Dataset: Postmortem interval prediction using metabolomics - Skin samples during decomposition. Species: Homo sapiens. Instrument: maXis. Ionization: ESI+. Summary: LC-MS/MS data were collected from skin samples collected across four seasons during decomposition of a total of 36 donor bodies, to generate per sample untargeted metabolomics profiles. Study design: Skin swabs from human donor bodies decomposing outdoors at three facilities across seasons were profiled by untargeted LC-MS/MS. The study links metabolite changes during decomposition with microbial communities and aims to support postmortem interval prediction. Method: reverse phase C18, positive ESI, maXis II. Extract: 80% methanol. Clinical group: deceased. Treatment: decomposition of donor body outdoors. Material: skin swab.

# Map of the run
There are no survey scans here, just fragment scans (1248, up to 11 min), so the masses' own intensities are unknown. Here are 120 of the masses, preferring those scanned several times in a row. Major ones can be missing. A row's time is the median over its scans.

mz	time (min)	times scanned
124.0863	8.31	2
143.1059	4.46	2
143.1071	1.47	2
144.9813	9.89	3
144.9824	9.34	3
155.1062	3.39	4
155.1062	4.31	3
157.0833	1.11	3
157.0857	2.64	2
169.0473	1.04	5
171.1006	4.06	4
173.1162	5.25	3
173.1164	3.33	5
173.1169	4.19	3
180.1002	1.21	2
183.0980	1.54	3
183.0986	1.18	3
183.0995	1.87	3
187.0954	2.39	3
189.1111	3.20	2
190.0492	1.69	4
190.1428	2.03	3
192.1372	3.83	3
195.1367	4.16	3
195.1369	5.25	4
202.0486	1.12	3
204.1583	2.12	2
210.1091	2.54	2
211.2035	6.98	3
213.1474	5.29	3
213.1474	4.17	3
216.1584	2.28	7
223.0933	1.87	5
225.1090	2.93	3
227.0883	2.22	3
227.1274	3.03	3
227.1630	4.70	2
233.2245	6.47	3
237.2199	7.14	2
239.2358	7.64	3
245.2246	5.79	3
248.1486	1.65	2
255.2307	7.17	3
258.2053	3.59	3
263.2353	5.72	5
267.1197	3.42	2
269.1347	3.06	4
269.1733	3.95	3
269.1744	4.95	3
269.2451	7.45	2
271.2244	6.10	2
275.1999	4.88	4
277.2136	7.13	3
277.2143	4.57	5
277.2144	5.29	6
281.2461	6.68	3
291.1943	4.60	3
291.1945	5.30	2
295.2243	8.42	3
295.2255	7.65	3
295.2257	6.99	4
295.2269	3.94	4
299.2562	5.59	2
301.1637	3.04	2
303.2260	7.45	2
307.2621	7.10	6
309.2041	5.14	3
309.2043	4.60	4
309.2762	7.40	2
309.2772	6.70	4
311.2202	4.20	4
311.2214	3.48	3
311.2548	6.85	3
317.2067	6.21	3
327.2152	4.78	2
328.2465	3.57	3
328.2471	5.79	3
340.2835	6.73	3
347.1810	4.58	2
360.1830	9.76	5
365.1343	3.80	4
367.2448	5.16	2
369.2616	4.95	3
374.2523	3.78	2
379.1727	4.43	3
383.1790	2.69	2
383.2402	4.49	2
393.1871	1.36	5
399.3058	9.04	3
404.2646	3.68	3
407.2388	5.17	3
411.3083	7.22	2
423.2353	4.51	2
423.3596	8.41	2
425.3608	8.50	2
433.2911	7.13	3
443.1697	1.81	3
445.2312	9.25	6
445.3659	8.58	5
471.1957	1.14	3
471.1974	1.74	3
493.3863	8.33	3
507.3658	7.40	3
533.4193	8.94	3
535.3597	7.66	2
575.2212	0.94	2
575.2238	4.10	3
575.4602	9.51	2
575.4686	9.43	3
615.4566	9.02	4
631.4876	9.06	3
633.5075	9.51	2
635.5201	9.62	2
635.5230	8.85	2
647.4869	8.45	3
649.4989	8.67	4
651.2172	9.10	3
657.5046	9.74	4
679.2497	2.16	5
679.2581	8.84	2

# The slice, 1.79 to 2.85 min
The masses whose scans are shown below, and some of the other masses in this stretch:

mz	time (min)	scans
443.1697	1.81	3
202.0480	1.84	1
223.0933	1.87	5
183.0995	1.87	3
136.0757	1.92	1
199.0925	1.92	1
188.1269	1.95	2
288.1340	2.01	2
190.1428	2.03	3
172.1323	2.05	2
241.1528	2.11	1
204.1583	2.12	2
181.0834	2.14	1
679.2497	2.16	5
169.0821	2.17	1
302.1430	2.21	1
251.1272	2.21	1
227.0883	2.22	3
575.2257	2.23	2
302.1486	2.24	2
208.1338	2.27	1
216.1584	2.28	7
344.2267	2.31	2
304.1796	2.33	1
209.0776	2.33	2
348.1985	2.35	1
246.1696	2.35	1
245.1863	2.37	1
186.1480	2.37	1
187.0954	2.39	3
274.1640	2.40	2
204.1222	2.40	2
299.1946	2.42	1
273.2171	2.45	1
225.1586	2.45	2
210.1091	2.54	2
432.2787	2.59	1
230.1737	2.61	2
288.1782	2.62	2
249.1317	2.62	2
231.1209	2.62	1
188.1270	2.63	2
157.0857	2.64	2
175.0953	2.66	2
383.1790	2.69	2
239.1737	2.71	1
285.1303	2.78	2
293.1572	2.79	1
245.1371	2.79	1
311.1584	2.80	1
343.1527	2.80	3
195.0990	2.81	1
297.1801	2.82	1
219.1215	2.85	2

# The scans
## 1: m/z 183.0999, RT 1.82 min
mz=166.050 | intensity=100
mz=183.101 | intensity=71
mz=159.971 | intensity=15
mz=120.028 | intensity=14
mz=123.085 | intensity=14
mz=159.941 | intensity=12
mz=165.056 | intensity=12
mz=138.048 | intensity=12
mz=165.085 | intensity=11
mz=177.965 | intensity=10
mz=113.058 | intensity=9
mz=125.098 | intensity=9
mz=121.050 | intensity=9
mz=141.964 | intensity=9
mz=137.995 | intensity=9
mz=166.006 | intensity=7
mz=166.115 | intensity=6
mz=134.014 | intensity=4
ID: Best ion formula, uncertain: C10H15O3+. This scan alone may not settle the call. Much of the strong signal is not assigned to this ion.

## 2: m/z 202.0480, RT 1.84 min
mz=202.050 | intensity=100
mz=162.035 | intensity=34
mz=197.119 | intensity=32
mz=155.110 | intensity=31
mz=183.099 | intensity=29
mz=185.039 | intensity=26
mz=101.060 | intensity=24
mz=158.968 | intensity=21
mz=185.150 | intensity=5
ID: Best ion formula, uncertain: C9H9NNaO3+. This ion alone may not settle the call.

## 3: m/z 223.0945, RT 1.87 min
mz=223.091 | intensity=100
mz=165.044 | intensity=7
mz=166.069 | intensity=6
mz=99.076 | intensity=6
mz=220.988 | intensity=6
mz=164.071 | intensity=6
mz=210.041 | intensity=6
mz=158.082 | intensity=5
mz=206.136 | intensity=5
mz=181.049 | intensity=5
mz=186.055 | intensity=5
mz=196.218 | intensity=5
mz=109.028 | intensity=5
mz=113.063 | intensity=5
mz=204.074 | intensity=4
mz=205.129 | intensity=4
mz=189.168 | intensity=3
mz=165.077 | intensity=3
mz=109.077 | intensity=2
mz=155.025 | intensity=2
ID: Precursor loses C3H6 to 181.049. No formula scored well. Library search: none.

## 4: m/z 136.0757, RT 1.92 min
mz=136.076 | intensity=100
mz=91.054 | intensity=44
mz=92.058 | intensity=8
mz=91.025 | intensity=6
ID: Ion formula C8H10NO+; adduct and structure open.
Peak formulas, by exact mass: 136.076: C8H10NO+ (precursor); 91.054: C7H7+

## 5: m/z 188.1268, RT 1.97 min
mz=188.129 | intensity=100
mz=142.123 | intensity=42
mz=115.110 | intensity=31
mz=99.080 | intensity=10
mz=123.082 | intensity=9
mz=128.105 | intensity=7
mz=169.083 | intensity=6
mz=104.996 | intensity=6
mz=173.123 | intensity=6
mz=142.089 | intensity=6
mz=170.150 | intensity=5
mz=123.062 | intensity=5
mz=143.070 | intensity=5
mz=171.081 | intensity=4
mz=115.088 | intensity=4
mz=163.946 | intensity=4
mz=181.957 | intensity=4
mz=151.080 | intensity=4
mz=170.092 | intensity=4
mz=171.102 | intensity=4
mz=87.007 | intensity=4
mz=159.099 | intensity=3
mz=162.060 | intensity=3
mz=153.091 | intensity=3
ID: Best ion formula, uncertain: C9H18NO3+.

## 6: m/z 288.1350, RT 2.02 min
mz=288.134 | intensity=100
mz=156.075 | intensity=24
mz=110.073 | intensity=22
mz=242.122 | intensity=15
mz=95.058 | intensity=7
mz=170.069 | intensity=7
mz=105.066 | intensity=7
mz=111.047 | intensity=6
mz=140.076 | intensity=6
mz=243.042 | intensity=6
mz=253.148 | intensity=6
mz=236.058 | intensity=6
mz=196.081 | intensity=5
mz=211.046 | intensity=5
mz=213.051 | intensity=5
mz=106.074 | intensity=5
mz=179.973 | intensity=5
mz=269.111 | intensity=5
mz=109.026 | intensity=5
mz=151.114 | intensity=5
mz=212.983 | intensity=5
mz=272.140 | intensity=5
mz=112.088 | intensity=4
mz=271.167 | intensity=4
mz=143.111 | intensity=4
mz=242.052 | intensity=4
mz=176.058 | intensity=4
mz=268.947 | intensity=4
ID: Best ion formula, uncertain: C15H18N3O3+.

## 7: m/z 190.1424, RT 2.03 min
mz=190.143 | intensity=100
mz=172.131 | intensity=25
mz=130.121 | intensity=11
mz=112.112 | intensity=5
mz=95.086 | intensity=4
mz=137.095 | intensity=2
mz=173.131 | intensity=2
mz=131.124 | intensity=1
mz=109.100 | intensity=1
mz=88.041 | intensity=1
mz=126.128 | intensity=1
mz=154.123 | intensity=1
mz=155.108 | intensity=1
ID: Ion formula C9H20NO3+; adduct and structure open.
Peak formulas, by exact mass: 190.143: C9H20NO3+ (precursor); 172.131: C9H18NO2+; 155.108: C9H15O2+; 154.123: C9H16NO+; 137.095: C9H13O+; 130.121: C7H16NO+; 126.128: C8H16N+; 112.112: C7H14N+; 109.100: C8H13+; 95.086: C7H11+; 88.041: C3H6NO2+

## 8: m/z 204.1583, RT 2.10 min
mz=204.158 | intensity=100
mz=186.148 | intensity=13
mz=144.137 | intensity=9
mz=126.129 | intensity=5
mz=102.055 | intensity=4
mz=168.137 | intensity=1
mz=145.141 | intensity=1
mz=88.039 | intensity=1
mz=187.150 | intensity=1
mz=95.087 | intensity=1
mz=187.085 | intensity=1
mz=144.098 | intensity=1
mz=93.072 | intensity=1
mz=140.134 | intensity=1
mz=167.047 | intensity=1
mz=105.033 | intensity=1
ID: Ion formula C10H22NO3+; adduct and structure open. Likely class: Carboxylic acids and derivatives.
Peak formulas, by exact mass: 204.158: C10H22NO3+ (precursor); 186.148: C10H20NO2+; 168.137: C10H18NO+; 144.137: C8H18NO+; 126.129: C8H16N+; 102.055: C4H8NO2+; 95.087: C7H11+; 93.072: C7H9+; 88.039: C3H6NO2+

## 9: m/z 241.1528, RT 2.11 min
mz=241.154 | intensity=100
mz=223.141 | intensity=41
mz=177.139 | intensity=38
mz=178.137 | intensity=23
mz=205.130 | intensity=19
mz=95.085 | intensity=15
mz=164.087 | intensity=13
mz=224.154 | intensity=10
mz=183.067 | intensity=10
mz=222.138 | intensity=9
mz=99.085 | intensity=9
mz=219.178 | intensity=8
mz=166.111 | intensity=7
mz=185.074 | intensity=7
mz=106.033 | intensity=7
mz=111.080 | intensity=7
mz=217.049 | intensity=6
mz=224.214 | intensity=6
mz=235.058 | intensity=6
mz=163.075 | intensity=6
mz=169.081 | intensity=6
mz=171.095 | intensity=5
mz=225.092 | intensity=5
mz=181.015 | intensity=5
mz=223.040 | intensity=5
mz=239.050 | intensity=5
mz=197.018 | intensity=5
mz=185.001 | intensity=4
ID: Best ion formula, uncertain: C12H21N2O3+. This scan alone may not settle the call.

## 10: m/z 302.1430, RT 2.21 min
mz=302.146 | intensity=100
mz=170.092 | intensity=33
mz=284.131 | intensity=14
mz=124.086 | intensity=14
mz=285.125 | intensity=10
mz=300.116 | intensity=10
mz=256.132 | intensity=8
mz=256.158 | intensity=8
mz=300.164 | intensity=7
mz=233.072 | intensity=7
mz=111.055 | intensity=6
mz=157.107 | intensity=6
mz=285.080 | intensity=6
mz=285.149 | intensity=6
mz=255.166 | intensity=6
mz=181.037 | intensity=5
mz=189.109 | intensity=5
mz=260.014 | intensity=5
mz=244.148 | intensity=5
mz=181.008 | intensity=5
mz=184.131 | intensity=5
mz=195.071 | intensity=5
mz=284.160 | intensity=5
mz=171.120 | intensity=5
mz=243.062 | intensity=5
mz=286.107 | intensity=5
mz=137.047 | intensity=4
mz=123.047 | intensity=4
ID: Precursor loses H2O to 284.131. No formula scored well. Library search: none.

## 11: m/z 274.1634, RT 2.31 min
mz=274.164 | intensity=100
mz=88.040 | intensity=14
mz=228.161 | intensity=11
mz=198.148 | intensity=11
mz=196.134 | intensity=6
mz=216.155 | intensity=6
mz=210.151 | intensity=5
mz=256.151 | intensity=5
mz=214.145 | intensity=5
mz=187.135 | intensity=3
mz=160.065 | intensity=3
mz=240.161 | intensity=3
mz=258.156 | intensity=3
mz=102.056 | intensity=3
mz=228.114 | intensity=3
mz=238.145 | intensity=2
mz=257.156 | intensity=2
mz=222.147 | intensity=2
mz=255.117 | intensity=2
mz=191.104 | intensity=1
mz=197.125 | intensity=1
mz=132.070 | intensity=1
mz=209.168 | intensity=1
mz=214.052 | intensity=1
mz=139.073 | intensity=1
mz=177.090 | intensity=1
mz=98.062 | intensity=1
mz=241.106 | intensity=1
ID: Best ion formula, uncertain: C13H24NO5+.
Peak formulas, by exact mass: 274.164: C13H24NO5+ (precursor); 238.145: C13H20NO3+; 228.161: C12H22NO3+; 214.145: C11H20NO3+; 210.151: C12H20NO2+; 198.148: C11H20NO2+; 196.134: C11H18NO2+; 177.090: C11H13O2+; 102.056: C4H8NO2+; 88.040: C3H6NO2+

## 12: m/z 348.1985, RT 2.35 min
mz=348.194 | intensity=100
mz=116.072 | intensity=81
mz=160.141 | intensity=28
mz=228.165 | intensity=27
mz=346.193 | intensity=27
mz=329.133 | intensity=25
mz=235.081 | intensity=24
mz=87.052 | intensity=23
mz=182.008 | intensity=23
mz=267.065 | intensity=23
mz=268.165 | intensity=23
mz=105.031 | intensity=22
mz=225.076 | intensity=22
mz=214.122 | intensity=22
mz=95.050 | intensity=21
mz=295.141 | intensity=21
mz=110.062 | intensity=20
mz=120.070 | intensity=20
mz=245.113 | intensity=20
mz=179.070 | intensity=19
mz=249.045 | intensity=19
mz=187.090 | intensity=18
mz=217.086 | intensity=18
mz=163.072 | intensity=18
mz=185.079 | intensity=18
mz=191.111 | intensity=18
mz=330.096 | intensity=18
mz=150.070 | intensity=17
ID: Low-mass fragments fit 116.072 C5H10NO2+. No formula scored well. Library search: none.

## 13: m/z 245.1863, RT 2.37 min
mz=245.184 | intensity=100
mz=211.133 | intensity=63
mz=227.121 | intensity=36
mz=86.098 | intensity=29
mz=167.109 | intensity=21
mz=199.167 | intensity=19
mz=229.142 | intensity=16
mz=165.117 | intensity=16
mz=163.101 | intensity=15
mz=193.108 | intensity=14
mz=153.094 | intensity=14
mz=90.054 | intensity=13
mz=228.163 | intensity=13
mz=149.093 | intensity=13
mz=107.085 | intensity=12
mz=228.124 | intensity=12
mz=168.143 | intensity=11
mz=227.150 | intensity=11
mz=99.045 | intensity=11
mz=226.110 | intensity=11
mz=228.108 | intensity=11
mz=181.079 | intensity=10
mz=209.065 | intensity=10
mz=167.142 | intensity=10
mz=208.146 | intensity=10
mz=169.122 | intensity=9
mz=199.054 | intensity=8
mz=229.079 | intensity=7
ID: Best ion formula, uncertain: C12H25N2O3+. This scan alone may not settle the call.

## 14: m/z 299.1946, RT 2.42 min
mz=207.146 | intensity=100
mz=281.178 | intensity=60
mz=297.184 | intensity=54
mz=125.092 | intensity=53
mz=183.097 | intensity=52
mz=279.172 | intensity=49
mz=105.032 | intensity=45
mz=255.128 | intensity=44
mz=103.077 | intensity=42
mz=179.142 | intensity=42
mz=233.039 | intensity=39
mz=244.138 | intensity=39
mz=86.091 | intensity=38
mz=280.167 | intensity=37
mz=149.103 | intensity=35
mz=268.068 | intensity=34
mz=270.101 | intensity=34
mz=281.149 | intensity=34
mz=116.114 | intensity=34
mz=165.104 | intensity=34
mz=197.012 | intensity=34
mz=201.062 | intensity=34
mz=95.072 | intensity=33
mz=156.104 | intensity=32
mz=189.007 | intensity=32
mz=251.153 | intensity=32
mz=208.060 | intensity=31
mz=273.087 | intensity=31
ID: Low-mass fragments fit 103.077 C5H11O2+. No formula scored well. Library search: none.

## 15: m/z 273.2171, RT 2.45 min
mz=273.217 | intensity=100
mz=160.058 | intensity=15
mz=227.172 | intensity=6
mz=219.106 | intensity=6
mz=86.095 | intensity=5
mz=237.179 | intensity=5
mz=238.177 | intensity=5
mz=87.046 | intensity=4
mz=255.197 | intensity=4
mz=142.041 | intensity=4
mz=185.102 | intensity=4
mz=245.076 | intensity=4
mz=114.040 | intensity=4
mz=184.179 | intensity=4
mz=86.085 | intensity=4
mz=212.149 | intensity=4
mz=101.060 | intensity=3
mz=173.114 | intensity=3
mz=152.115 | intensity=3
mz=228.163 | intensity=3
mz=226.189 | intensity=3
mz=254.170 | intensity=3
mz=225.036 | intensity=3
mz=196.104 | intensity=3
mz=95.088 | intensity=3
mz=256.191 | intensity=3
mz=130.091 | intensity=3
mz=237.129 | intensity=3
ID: Precursor loses NH3 to 256.191. Low-mass fragments fit 86.095 C5H12N+. Possible markers: 86.095 (leucine or isoleucine immonium). No formula scored well. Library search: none.

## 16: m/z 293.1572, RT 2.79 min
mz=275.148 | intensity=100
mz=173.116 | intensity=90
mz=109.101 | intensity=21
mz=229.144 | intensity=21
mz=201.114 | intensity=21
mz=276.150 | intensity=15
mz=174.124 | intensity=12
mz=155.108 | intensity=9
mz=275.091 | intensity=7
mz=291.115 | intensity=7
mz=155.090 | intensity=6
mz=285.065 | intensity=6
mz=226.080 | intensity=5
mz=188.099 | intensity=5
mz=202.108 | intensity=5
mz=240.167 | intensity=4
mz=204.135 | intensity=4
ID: Precursor loses H2O to 275.148, CH2O2 + H2O to 229.144. Ranked ion formulas (unconfirmed): C13H25O7+, score 0.91. Top candidate: [M+H]+ of C13H24O7. If C13H25O7+: fragment formulas: 275.148 C13H23O6+, 229.144 C12H21O4+, 201.114 C10H17O4+, 173.116 C9H17O3+, 155.108 C9H15O2+, 109.101 C8H13+. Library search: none.

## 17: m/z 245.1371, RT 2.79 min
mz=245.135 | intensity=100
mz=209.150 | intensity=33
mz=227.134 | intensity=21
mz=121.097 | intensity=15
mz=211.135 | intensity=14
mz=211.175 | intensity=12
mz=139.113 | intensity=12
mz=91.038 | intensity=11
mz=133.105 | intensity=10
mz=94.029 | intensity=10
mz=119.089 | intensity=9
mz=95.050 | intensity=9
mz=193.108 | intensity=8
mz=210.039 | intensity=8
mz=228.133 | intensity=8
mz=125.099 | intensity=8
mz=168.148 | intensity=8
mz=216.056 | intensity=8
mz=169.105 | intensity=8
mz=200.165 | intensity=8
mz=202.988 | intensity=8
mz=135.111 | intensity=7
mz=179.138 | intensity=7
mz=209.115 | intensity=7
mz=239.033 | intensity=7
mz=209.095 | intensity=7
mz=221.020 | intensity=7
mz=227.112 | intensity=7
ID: Precursor loses 2 H2O to 209.115. Low-mass fragments fit 135.111 C5H15N2O2+, 91.038 C3H7O3+. No formula scored well. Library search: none.

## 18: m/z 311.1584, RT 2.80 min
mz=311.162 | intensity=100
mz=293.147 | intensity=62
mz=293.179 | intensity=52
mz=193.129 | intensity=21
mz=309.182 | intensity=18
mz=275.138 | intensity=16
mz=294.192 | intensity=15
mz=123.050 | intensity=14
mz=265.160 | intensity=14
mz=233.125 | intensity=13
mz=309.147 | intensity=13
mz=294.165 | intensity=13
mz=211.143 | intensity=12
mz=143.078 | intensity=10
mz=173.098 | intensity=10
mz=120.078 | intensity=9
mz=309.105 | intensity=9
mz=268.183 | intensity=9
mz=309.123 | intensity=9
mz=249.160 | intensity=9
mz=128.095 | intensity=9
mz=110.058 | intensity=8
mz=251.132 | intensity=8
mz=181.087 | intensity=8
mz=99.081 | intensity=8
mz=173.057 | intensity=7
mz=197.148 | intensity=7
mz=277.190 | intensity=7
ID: Precursor loses H2O to 293.147, 2 H2O to 275.138. No formula scored well. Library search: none.

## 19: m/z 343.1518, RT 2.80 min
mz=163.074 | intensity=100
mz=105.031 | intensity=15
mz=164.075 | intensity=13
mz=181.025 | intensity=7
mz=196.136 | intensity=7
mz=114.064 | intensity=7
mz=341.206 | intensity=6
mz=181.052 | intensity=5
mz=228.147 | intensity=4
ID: [M+H]+ of C20H22O5; probably Di(propylene glycol) dibenzoate, CC(COCC(C)OC(=O)c1ccccc1)OC(=O)c1ccccc1 or a near isomer.
Peak formulas, by exact mass: 163.074: C10H11O2+
Structure candidates for C20H22O5 [M+H]+, most likely first: Di(propylene glycol) dibenzoate, CC(COCC(C)OC(=O)c1ccccc1)OC(=O)c1ccccc1 43%; 2-(2-benzoyloxypropoxy)propyl benzoate, CC(COC(=O)c1ccccc1)OCC(C)OC(=O)c1ccccc1 5%; something else 52%

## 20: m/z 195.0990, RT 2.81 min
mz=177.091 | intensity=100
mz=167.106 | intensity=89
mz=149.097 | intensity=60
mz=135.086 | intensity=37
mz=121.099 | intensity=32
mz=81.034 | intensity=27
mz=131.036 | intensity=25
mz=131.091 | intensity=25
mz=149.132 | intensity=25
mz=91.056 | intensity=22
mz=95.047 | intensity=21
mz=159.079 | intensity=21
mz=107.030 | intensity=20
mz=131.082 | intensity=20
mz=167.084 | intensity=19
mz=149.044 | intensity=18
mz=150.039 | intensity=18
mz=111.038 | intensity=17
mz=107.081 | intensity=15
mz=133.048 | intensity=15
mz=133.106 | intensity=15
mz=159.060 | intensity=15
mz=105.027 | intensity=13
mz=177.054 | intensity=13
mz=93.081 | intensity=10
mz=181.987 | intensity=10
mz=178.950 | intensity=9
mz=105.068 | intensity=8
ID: Precursor loses CO to 167.106, 2 H2O to 159.079, CH2O2 + H2O to 131.082, C2H2O3 to 121.099. Ranked ion formulas (unconfirmed): C11H15O3+, score 0.63. If C11H15O3+: fragment formulas: 177.091 C11H13O2+, 167.106 C10H15O2+, 159.079 C11H11O+, 149.097 C10H13O+, 105.068 C8H9+, 91.056 C7H7+, 81.034 C5H5O+. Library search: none.

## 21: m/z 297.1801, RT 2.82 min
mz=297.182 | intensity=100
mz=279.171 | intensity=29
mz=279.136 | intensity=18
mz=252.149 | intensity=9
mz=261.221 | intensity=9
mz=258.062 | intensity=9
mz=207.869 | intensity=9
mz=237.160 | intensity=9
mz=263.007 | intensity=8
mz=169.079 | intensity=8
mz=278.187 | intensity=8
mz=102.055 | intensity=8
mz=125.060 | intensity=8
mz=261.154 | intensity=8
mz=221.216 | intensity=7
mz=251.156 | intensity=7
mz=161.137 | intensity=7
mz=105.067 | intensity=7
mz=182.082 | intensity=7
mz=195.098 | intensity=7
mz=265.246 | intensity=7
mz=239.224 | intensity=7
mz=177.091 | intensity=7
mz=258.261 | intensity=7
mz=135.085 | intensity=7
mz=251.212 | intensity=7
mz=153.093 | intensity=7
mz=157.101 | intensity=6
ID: Best ion formula, uncertain: C15H25N2O4+. The call may need more than this one scan.

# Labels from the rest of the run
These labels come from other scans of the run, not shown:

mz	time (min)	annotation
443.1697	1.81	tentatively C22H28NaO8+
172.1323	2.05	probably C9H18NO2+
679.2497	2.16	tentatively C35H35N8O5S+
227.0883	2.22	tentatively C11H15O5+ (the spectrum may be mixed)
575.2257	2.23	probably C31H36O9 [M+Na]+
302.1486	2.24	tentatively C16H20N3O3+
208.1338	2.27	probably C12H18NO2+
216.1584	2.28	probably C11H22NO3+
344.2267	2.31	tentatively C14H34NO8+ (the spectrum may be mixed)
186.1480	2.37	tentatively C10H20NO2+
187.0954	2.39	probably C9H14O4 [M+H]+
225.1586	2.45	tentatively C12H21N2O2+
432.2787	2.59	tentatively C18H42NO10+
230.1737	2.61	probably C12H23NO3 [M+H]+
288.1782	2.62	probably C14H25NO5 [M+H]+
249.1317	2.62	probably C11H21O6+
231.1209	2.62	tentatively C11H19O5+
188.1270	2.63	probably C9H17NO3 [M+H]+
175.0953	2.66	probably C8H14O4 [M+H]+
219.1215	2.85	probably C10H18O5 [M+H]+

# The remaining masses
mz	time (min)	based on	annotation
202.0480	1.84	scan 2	tentatively C9H9NNaO3+
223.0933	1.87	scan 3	not assigned
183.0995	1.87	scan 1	tentatively C10H15O3+ (the spectrum may be mixed)
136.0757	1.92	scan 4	C8H10NO+
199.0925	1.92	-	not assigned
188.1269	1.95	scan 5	tentatively C9H18NO3+
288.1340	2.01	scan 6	tentatively C15H18N3O3+
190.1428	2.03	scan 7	C9H20NO3+
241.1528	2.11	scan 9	tentatively C12H21N2O3+
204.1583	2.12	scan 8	C10H22NO3+
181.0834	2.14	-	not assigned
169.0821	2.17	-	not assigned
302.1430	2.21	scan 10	not assigned
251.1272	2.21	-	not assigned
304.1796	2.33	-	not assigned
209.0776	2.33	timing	probably [M+Na]+ of the molecule that gives 187.0954 (C9H14O4)
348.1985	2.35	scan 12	not assigned
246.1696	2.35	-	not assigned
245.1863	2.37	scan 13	tentatively C12H25N2O3+
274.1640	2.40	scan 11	tentatively C13H24NO5+
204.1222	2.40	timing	probably [M+NH4]+ of the molecule that gives 187.0954 (C9H14O4)
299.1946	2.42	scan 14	not assigned
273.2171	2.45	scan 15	not assigned
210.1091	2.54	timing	probably [M+Na]+ of the molecule that gives 188.1270 (C9H17NO3)
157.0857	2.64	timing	probably [M+H-H2O]+ of the molecule that gives 175.0953 (C8H14O4)
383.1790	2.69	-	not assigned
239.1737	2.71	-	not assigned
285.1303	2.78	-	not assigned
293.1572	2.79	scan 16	not assigned
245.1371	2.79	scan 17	not assigned
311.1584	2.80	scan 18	not assigned
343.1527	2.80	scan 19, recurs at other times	likely Di(propylene glycol) dibenzoate or an isomer, C20H22O5 [M+H]+, usually a lab contaminant (perhaps background, or a peak's tail)
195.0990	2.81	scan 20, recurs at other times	not assigned (perhaps background, or a peak's tail)
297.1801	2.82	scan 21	tentatively C15H25N2O4+

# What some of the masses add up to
- At 2.39 min, 3 masses probably come from one molecule, C9H14O4: 187.0954 [M+H]+, 209.0776 [M+Na]+ and 204.1222 [M+NH4]+.
- At 2.63 min, 2 masses probably come from one molecule, C9H17NO3: 188.1270 [M+H]+ and 210.1091 [M+Na]+.
- At 2.66 min, 2 masses probably come from one molecule, C8H14O4: 175.0953 [M+H]+ and 157.0857 [M+H-H2O]+.